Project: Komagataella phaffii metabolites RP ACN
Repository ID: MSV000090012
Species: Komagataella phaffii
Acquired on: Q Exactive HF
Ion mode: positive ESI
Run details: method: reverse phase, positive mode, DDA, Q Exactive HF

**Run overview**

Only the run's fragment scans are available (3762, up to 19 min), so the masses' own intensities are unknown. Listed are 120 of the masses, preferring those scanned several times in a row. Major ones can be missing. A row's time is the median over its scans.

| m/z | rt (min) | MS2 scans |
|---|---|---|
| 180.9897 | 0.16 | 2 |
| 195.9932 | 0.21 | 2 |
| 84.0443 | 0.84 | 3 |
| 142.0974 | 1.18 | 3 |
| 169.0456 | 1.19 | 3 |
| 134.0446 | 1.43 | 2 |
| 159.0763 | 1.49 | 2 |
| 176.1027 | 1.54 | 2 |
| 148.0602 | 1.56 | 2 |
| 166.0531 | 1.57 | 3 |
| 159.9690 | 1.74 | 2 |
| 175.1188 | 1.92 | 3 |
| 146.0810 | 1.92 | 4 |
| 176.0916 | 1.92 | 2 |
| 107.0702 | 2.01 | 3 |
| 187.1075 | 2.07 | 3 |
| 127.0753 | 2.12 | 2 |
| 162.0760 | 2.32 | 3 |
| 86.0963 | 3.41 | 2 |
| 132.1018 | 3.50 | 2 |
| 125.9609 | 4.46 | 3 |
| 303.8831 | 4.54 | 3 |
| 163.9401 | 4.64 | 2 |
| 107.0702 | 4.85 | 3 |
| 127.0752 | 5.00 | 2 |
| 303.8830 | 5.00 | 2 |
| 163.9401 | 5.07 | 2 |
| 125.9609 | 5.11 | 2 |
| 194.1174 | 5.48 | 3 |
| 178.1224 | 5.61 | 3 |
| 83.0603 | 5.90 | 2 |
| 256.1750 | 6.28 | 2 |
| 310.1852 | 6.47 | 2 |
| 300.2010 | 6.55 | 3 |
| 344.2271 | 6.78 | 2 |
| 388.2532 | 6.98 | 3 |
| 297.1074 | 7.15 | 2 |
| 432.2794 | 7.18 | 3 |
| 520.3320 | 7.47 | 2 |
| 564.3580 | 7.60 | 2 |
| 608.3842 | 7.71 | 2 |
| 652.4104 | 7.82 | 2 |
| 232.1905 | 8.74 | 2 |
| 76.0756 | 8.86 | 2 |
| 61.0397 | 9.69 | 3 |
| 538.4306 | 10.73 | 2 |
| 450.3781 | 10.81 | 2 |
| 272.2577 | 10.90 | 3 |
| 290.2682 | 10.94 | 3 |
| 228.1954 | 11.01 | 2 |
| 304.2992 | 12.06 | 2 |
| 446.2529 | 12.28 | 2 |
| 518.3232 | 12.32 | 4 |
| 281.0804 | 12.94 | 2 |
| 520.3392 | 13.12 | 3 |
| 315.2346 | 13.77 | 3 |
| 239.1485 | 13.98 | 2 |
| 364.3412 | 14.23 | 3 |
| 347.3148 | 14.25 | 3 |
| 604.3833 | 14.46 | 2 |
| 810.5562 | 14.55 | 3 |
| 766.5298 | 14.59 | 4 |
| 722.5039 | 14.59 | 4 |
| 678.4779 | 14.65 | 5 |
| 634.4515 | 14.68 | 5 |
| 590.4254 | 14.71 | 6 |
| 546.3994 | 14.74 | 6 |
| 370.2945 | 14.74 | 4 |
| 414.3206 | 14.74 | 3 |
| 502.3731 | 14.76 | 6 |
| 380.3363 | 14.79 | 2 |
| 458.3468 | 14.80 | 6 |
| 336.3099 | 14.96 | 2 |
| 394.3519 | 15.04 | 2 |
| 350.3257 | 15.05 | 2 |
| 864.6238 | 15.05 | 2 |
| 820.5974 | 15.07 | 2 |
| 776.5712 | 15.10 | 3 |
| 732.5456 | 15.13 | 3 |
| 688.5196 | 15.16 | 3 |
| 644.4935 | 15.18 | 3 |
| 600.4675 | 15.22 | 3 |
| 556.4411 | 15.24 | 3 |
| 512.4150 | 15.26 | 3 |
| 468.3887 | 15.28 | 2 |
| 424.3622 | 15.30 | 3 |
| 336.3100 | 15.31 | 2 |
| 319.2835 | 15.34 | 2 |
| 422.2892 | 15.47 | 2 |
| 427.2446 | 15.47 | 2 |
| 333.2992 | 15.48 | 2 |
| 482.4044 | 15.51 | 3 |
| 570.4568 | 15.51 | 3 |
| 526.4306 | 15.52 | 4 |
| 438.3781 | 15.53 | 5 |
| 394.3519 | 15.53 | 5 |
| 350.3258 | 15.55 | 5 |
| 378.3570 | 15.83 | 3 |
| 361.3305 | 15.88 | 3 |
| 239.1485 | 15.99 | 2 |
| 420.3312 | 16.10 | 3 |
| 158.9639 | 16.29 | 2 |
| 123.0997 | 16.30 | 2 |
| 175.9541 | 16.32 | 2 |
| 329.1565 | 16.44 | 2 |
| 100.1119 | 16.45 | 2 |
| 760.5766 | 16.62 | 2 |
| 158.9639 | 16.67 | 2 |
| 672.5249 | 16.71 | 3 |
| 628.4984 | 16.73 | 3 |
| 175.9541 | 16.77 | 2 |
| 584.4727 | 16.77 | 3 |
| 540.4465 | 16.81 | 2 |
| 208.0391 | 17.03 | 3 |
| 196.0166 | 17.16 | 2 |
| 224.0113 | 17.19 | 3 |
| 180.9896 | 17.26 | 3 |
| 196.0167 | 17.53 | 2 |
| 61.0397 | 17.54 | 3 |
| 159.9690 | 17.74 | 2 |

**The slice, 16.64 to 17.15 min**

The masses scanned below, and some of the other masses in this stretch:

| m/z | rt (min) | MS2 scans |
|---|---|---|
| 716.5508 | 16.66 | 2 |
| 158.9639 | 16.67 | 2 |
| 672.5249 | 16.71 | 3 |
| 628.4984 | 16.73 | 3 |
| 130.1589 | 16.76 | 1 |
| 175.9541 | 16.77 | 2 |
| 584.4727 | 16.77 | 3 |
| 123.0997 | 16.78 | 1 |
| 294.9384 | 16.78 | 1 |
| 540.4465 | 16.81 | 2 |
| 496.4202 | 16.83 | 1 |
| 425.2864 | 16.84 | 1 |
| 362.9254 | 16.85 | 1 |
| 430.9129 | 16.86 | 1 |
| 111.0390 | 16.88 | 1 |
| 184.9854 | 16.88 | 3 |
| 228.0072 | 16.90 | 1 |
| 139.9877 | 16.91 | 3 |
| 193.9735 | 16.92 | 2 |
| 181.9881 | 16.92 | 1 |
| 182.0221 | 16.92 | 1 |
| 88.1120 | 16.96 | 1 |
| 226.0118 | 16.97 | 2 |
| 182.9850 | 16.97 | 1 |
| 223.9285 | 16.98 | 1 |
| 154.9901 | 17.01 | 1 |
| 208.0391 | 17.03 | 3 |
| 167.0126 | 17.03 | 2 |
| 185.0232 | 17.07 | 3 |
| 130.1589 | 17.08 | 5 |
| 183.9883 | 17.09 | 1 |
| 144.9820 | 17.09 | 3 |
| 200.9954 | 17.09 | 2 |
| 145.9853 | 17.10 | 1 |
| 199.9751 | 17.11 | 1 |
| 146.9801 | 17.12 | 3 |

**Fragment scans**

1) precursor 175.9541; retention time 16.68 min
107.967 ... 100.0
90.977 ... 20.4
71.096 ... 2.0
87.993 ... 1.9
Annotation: Likely inorganic or metal-containing ion.

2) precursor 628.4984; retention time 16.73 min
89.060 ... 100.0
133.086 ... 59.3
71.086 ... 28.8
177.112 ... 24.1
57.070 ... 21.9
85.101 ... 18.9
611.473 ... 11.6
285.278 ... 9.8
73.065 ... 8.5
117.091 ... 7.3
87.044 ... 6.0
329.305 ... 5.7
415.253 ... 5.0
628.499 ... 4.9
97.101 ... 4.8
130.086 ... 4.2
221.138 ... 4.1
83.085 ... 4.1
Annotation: Level 3: related to the [M+NH4]+ ion of Polidocanol, CCCCCCCCCCCCOCCOCCOCCOCCOCCOCCOCCOCCOCCO, with +C2H4 (+28.0313 Da). That gives C32H66O10 ([M+NH4]+). Suggests C2H4 more (chain two carbons longer, or two methyls).
Peak assignments:
  57.070 = C4H9+
  71.086 = C5H11+
  73.065 = C4H9O+
  83.085 = C6H11+
  85.101 = C6H13+
  87.044 = C4H7O2+
  89.060 = C4H9O2+
  97.101 = C7H13+
  117.091 = C6H13O2+
  133.086 = C6H13O3+
  177.112 = C8H17O4+
  221.138 = C10H21O5+
  285.278 = C18H37O2+
  329.305 = C20H41O3+
  415.253 = C18H39O10+
  611.473 = C32H67O10+ (loss of NH3)
  628.499 = C32H70NO10+ (precursor)

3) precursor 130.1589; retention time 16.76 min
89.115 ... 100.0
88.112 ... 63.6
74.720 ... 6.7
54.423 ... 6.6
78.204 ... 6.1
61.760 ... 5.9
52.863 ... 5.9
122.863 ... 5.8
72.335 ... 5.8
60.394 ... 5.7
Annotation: The ion is C8H20N+. Much of the strong signal is not assigned to this ion.

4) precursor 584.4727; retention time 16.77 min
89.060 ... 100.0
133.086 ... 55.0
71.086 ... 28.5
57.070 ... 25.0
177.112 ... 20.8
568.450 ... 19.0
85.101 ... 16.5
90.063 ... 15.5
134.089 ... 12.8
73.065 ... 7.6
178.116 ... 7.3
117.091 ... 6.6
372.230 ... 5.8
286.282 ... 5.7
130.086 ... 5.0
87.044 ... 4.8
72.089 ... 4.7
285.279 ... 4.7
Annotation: Level 3: related to the [M+NH4]+ ion of Polidocanol, CCCCCCCCCCCCOCCOCCOCCOCCOCCOCCOCCOCCOCCO, with -O (-15.9949 Da). Likely C30H62O9, observed as [M+NH4]+. Treat the relationship as a lead only.
Peak assignments:
  57.070 = C4H9+
  71.086 = C5H11+
  73.065 = C4H9O+
  85.101 = C6H13+
  87.044 = C4H7O2+
  89.060 = C4H9O2+
  117.091 = C6H13O2+
  133.086 = C6H13O3+
  177.112 = C8H17O4+
  285.279 = C18H37O2+

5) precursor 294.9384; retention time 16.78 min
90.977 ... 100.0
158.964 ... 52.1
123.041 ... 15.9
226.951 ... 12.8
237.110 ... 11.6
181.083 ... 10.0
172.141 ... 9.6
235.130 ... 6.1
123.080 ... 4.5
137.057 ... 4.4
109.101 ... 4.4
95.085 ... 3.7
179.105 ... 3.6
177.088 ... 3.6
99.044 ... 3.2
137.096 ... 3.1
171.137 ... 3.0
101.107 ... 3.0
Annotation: Likely salt cluster ion.

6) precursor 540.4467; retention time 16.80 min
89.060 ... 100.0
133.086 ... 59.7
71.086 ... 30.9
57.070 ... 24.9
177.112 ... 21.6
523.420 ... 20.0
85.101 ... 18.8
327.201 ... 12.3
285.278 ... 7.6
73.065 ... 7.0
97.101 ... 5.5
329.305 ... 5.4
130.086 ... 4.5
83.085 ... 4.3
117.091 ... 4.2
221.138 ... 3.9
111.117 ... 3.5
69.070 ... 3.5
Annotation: [M+NH4]+ of C28H58O8; a weak lead is CCCCCCCCCCCCCCOCCOCCOCCOCCOCCOCCOCCO or something close to it. Class: Organooxygen compounds.
Peak assignments:
  57.070 = C4H9+
  71.086 = C5H11+
  73.065 = C4H9O+
  83.085 = C6H11+
  85.101 = C6H13+
  97.101 = C7H13+
  117.091 = C6H13O2+
  285.278 = C18H37O2+
  327.201 = C14H31O8+
  523.420 = C28H59O8+ (loss of NH3)

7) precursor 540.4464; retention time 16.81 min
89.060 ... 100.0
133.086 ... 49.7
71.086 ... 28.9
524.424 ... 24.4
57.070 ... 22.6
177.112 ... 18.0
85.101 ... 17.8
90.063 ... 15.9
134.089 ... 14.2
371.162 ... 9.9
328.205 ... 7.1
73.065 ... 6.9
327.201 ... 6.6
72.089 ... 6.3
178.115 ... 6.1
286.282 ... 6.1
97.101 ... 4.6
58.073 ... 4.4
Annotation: [M+NH4]+ of C28H58O8; a weak lead is CCCCCCCCCCCCCCOCCOCCOCCOCCOCCOCCOCCO or something close to it.
Peak assignments:
  57.070 = C4H9+
  71.086 = C5H11+
  73.065 = C4H9O+
  85.101 = C6H13+
  97.101 = C7H13+
  327.201 = C14H31O8+

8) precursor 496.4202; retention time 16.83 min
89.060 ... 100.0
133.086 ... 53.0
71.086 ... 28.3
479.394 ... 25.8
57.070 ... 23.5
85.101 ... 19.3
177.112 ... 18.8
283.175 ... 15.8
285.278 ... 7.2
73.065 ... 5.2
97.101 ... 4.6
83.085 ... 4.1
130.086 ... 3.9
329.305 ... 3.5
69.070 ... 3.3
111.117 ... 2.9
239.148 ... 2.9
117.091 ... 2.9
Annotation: [M+NH4]+ of C26H54O7; a weak lead is 3,6,9,12,15,18-Hexaoxadotriacontan-1-ol, CCCCCCCCCCCCCCOCCOCCOCCOCCOCCOCCO or something close to it. Class: Organooxygen compounds.
Peak assignments:
  57.070 = C4H9+
  71.086 = C5H11+
  73.065 = C4H9O+
  83.085 = C6H11+
  85.101 = C6H13+
  97.101 = C7H13+
  283.175 = C12H27O7+
  479.394 = C26H55O7+ (loss of NH3)

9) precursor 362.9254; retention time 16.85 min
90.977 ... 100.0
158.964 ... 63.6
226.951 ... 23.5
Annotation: Likely salt cluster ion.

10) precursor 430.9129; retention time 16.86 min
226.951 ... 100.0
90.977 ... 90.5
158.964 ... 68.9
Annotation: Likely salt cluster ion.

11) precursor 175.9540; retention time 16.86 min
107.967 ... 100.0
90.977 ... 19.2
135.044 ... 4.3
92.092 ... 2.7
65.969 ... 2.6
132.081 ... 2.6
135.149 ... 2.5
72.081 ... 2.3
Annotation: Likely inorganic or metal-containing ion.

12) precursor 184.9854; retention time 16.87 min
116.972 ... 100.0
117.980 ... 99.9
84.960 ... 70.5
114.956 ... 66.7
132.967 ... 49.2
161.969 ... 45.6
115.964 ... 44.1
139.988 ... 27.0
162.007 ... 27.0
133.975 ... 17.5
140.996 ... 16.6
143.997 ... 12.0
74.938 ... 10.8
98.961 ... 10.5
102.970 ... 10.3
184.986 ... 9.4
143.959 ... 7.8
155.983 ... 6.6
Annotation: Likely inorganic or metal-containing ion.

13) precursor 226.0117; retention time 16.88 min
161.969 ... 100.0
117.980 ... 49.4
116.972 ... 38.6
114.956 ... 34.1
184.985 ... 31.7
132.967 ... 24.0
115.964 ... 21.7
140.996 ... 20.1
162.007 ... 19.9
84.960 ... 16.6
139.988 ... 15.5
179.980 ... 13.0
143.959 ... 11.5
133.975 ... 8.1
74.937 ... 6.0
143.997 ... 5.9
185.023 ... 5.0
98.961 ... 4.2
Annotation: Likely inorganic or metal-containing ion.

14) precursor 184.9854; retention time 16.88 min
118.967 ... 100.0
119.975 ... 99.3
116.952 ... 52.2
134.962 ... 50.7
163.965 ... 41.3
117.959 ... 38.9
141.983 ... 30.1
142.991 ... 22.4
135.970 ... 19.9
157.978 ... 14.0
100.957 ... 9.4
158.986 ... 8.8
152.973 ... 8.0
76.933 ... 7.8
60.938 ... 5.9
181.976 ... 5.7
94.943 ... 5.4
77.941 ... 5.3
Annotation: Likely inorganic or metal-containing ion.

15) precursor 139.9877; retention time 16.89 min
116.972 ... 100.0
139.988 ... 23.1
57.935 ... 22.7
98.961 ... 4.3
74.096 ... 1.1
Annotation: Likely inorganic or metal-containing ion.

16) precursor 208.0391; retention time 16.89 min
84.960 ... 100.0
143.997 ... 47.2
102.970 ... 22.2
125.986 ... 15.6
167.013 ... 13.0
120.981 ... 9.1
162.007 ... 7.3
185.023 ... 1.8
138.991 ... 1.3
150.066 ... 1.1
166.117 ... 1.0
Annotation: Probably not a sample metabolite as such: calcium adduct ion, CaC7H10N3O2+.

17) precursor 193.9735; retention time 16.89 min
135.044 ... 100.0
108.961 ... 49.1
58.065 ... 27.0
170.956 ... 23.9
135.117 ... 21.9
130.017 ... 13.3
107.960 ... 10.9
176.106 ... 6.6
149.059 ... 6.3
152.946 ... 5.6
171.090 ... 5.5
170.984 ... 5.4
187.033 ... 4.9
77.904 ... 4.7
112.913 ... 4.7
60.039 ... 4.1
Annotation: Likely inorganic or metal-containing ion. This scan alone may not settle the call.

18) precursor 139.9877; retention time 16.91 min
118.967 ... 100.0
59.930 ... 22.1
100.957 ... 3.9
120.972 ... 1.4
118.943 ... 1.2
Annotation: Likely inorganic or metal-containing ion.

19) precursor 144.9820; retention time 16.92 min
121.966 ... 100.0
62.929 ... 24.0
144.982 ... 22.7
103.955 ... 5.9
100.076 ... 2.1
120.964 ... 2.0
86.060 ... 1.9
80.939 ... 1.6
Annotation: Likely inorganic or metal-containing ion.

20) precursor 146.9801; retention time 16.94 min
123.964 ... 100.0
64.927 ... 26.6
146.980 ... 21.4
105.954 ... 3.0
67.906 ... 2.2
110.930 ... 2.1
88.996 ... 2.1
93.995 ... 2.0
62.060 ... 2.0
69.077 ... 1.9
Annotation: Probably not a sample metabolite as such: magnesium adduct ion, MgC2H4N2O2Cl+.

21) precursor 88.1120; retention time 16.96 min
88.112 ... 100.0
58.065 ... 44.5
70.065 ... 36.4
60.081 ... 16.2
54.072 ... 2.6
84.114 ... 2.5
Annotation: Ion C5H14N+, likely [M+H]+ of C5H13N; structure open. Class: Organonitrogen compounds.
Peak assignments:
  58.065 = C3H8N+ (loss of C2H6)
  60.081 = C3H10N+ (loss of C2H4)
  88.112 = C5H14N+ (precursor)
Ranked candidates for C5H13N [M+H]+:
  N-ethylpropan-1-amine, CCCNCC: 6%
  N-ethylpropan-2-amine, CCNC(C)C: 6%
  Isoamylamine, CC(C)CCN: 6%
  Pentylamine, CCCCCN: 5%
  N,N-dimethylpropan-1-amine, CCCN(C)C: 4%
  none of these: 73%

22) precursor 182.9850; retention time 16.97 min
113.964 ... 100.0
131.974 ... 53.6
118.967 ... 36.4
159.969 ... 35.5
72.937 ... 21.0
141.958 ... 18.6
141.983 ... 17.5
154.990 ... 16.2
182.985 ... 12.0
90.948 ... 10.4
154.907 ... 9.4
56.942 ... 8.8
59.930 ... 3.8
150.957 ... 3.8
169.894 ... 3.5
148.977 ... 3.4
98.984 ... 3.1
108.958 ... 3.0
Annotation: Likely inorganic or metal-containing ion.

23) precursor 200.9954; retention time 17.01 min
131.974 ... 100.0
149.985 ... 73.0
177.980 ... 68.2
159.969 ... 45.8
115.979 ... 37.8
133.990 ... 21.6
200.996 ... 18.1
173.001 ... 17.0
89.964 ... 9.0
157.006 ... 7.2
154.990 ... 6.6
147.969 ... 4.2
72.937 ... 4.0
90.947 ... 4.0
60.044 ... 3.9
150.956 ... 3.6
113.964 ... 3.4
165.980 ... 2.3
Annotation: Likely inorganic or metal-containing ion.

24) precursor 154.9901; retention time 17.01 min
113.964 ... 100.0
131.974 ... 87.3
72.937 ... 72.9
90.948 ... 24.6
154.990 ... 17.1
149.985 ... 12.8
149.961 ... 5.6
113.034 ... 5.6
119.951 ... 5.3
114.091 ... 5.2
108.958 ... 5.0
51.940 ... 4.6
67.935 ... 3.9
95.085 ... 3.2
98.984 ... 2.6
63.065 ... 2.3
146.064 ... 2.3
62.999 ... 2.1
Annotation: Likely inorganic or metal-containing ion.

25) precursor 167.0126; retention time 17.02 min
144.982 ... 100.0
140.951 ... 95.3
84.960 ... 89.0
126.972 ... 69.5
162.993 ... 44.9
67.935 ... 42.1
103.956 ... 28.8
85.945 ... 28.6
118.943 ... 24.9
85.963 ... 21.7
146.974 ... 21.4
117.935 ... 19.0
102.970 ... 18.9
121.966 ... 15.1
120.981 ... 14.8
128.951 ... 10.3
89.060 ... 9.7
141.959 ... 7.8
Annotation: Likely inorganic or metal-containing ion.

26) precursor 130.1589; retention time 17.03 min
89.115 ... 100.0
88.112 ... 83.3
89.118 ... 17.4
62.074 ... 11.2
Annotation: The ion is C8H20N+. Much of the strong signal is not assigned to this ion.

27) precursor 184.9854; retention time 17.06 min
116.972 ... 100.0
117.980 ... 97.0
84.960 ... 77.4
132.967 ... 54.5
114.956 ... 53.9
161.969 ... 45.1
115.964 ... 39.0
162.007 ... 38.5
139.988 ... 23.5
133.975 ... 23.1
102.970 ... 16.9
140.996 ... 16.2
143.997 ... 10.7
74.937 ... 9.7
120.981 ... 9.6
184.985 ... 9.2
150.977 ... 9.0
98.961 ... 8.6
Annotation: Likely inorganic or metal-containing ion.

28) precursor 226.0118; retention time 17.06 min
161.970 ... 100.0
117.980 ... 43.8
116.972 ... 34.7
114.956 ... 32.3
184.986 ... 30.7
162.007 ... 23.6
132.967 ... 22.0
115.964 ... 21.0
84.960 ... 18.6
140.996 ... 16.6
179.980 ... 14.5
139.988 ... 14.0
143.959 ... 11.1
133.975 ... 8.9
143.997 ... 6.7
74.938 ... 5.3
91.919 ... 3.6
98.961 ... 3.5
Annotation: Likely inorganic or metal-containing ion.

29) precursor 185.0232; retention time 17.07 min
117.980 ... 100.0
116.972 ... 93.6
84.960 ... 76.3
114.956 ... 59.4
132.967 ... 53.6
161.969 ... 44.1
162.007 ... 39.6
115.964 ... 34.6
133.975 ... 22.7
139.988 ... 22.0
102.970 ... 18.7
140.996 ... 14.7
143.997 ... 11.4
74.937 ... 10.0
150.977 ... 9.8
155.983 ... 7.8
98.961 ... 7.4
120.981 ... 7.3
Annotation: Likely inorganic or metal-containing ion.

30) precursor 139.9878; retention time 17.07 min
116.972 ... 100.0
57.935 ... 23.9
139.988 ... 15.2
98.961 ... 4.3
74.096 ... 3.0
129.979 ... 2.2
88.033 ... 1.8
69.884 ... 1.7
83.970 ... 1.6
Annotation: Likely inorganic or metal-containing ion.

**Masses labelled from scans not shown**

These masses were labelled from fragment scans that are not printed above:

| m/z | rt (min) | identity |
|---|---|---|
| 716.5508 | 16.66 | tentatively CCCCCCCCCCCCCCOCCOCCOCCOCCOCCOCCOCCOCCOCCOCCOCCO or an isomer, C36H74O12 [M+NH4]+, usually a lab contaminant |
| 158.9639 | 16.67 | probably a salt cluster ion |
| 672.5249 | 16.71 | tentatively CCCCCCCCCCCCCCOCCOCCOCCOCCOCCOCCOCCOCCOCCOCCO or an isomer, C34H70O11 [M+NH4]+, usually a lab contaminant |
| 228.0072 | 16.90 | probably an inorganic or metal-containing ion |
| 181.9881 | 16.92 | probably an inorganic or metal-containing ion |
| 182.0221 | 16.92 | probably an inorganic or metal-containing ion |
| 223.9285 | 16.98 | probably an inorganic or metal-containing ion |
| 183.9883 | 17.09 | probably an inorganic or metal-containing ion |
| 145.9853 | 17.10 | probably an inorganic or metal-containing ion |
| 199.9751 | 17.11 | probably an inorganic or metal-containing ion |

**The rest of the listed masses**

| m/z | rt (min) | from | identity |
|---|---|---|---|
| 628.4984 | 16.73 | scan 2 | probably C32H66O10 [M+NH4]+, in a PEG-type series, so probably a contaminant |
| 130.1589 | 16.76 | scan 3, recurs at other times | probably C8H20N+ (the spectrum may be mixed) (perhaps background, or a peak's tail) |
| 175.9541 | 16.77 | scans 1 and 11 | probably an inorganic or metal-containing ion |
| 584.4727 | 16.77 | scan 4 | probably C30H62O9 [M+NH4]+, in a PEG-type series, so probably a contaminant |
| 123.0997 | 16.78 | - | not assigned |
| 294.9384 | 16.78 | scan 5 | probably a salt cluster ion |
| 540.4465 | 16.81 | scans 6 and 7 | tentatively CCCCCCCCCCCCCCOCCOCCOCCOCCOCCOCCOCCO or an isomer, C28H58O8 [M+NH4]+, usually a lab contaminant |
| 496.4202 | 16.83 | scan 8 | tentatively 3,6,9,12,15,18-Hexaoxadotriacontan-1-ol or an isomer, C26H54O7 [M+NH4]+, usually a lab contaminant |
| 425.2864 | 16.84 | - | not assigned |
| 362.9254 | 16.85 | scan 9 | probably a salt cluster ion |
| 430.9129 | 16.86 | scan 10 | probably a salt cluster ion |
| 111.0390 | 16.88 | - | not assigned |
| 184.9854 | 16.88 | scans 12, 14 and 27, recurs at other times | probably an inorganic or metal-containing ion (perhaps background, or a peak's tail) |
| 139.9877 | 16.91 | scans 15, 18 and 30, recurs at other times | probably an inorganic or metal-containing ion (perhaps background, or a peak's tail) |
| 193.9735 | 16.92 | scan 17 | probably an inorganic or metal-containing ion |
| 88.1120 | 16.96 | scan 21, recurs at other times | probably C5H13N [M+H]+ (perhaps background, or a peak's tail) |
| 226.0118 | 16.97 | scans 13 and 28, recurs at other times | probably an inorganic or metal-containing ion (perhaps background, or a peak's tail) |
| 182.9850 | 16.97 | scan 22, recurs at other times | probably an inorganic or metal-containing ion (perhaps background, or a peak's tail) |
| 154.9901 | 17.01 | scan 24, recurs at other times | probably an inorganic or metal-containing ion (perhaps background, or a peak's tail) |
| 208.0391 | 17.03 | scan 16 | probably a calcium adduct ion |
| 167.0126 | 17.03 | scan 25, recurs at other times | probably an inorganic or metal-containing ion (perhaps background, or a peak's tail) |
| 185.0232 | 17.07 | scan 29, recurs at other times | probably an inorganic or metal-containing ion (perhaps background, or a peak's tail) |
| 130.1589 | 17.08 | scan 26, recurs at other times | probably C8H20N+ (the spectrum may be mixed) (perhaps background, or a peak's tail) |
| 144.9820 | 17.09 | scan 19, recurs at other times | probably an inorganic or metal-containing ion (perhaps background, or a peak's tail) |
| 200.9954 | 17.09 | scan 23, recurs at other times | probably an inorganic or metal-containing ion (perhaps background, or a peak's tail) |
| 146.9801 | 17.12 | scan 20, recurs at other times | probably a magnesium adduct ion (perhaps background, or a peak's tail) |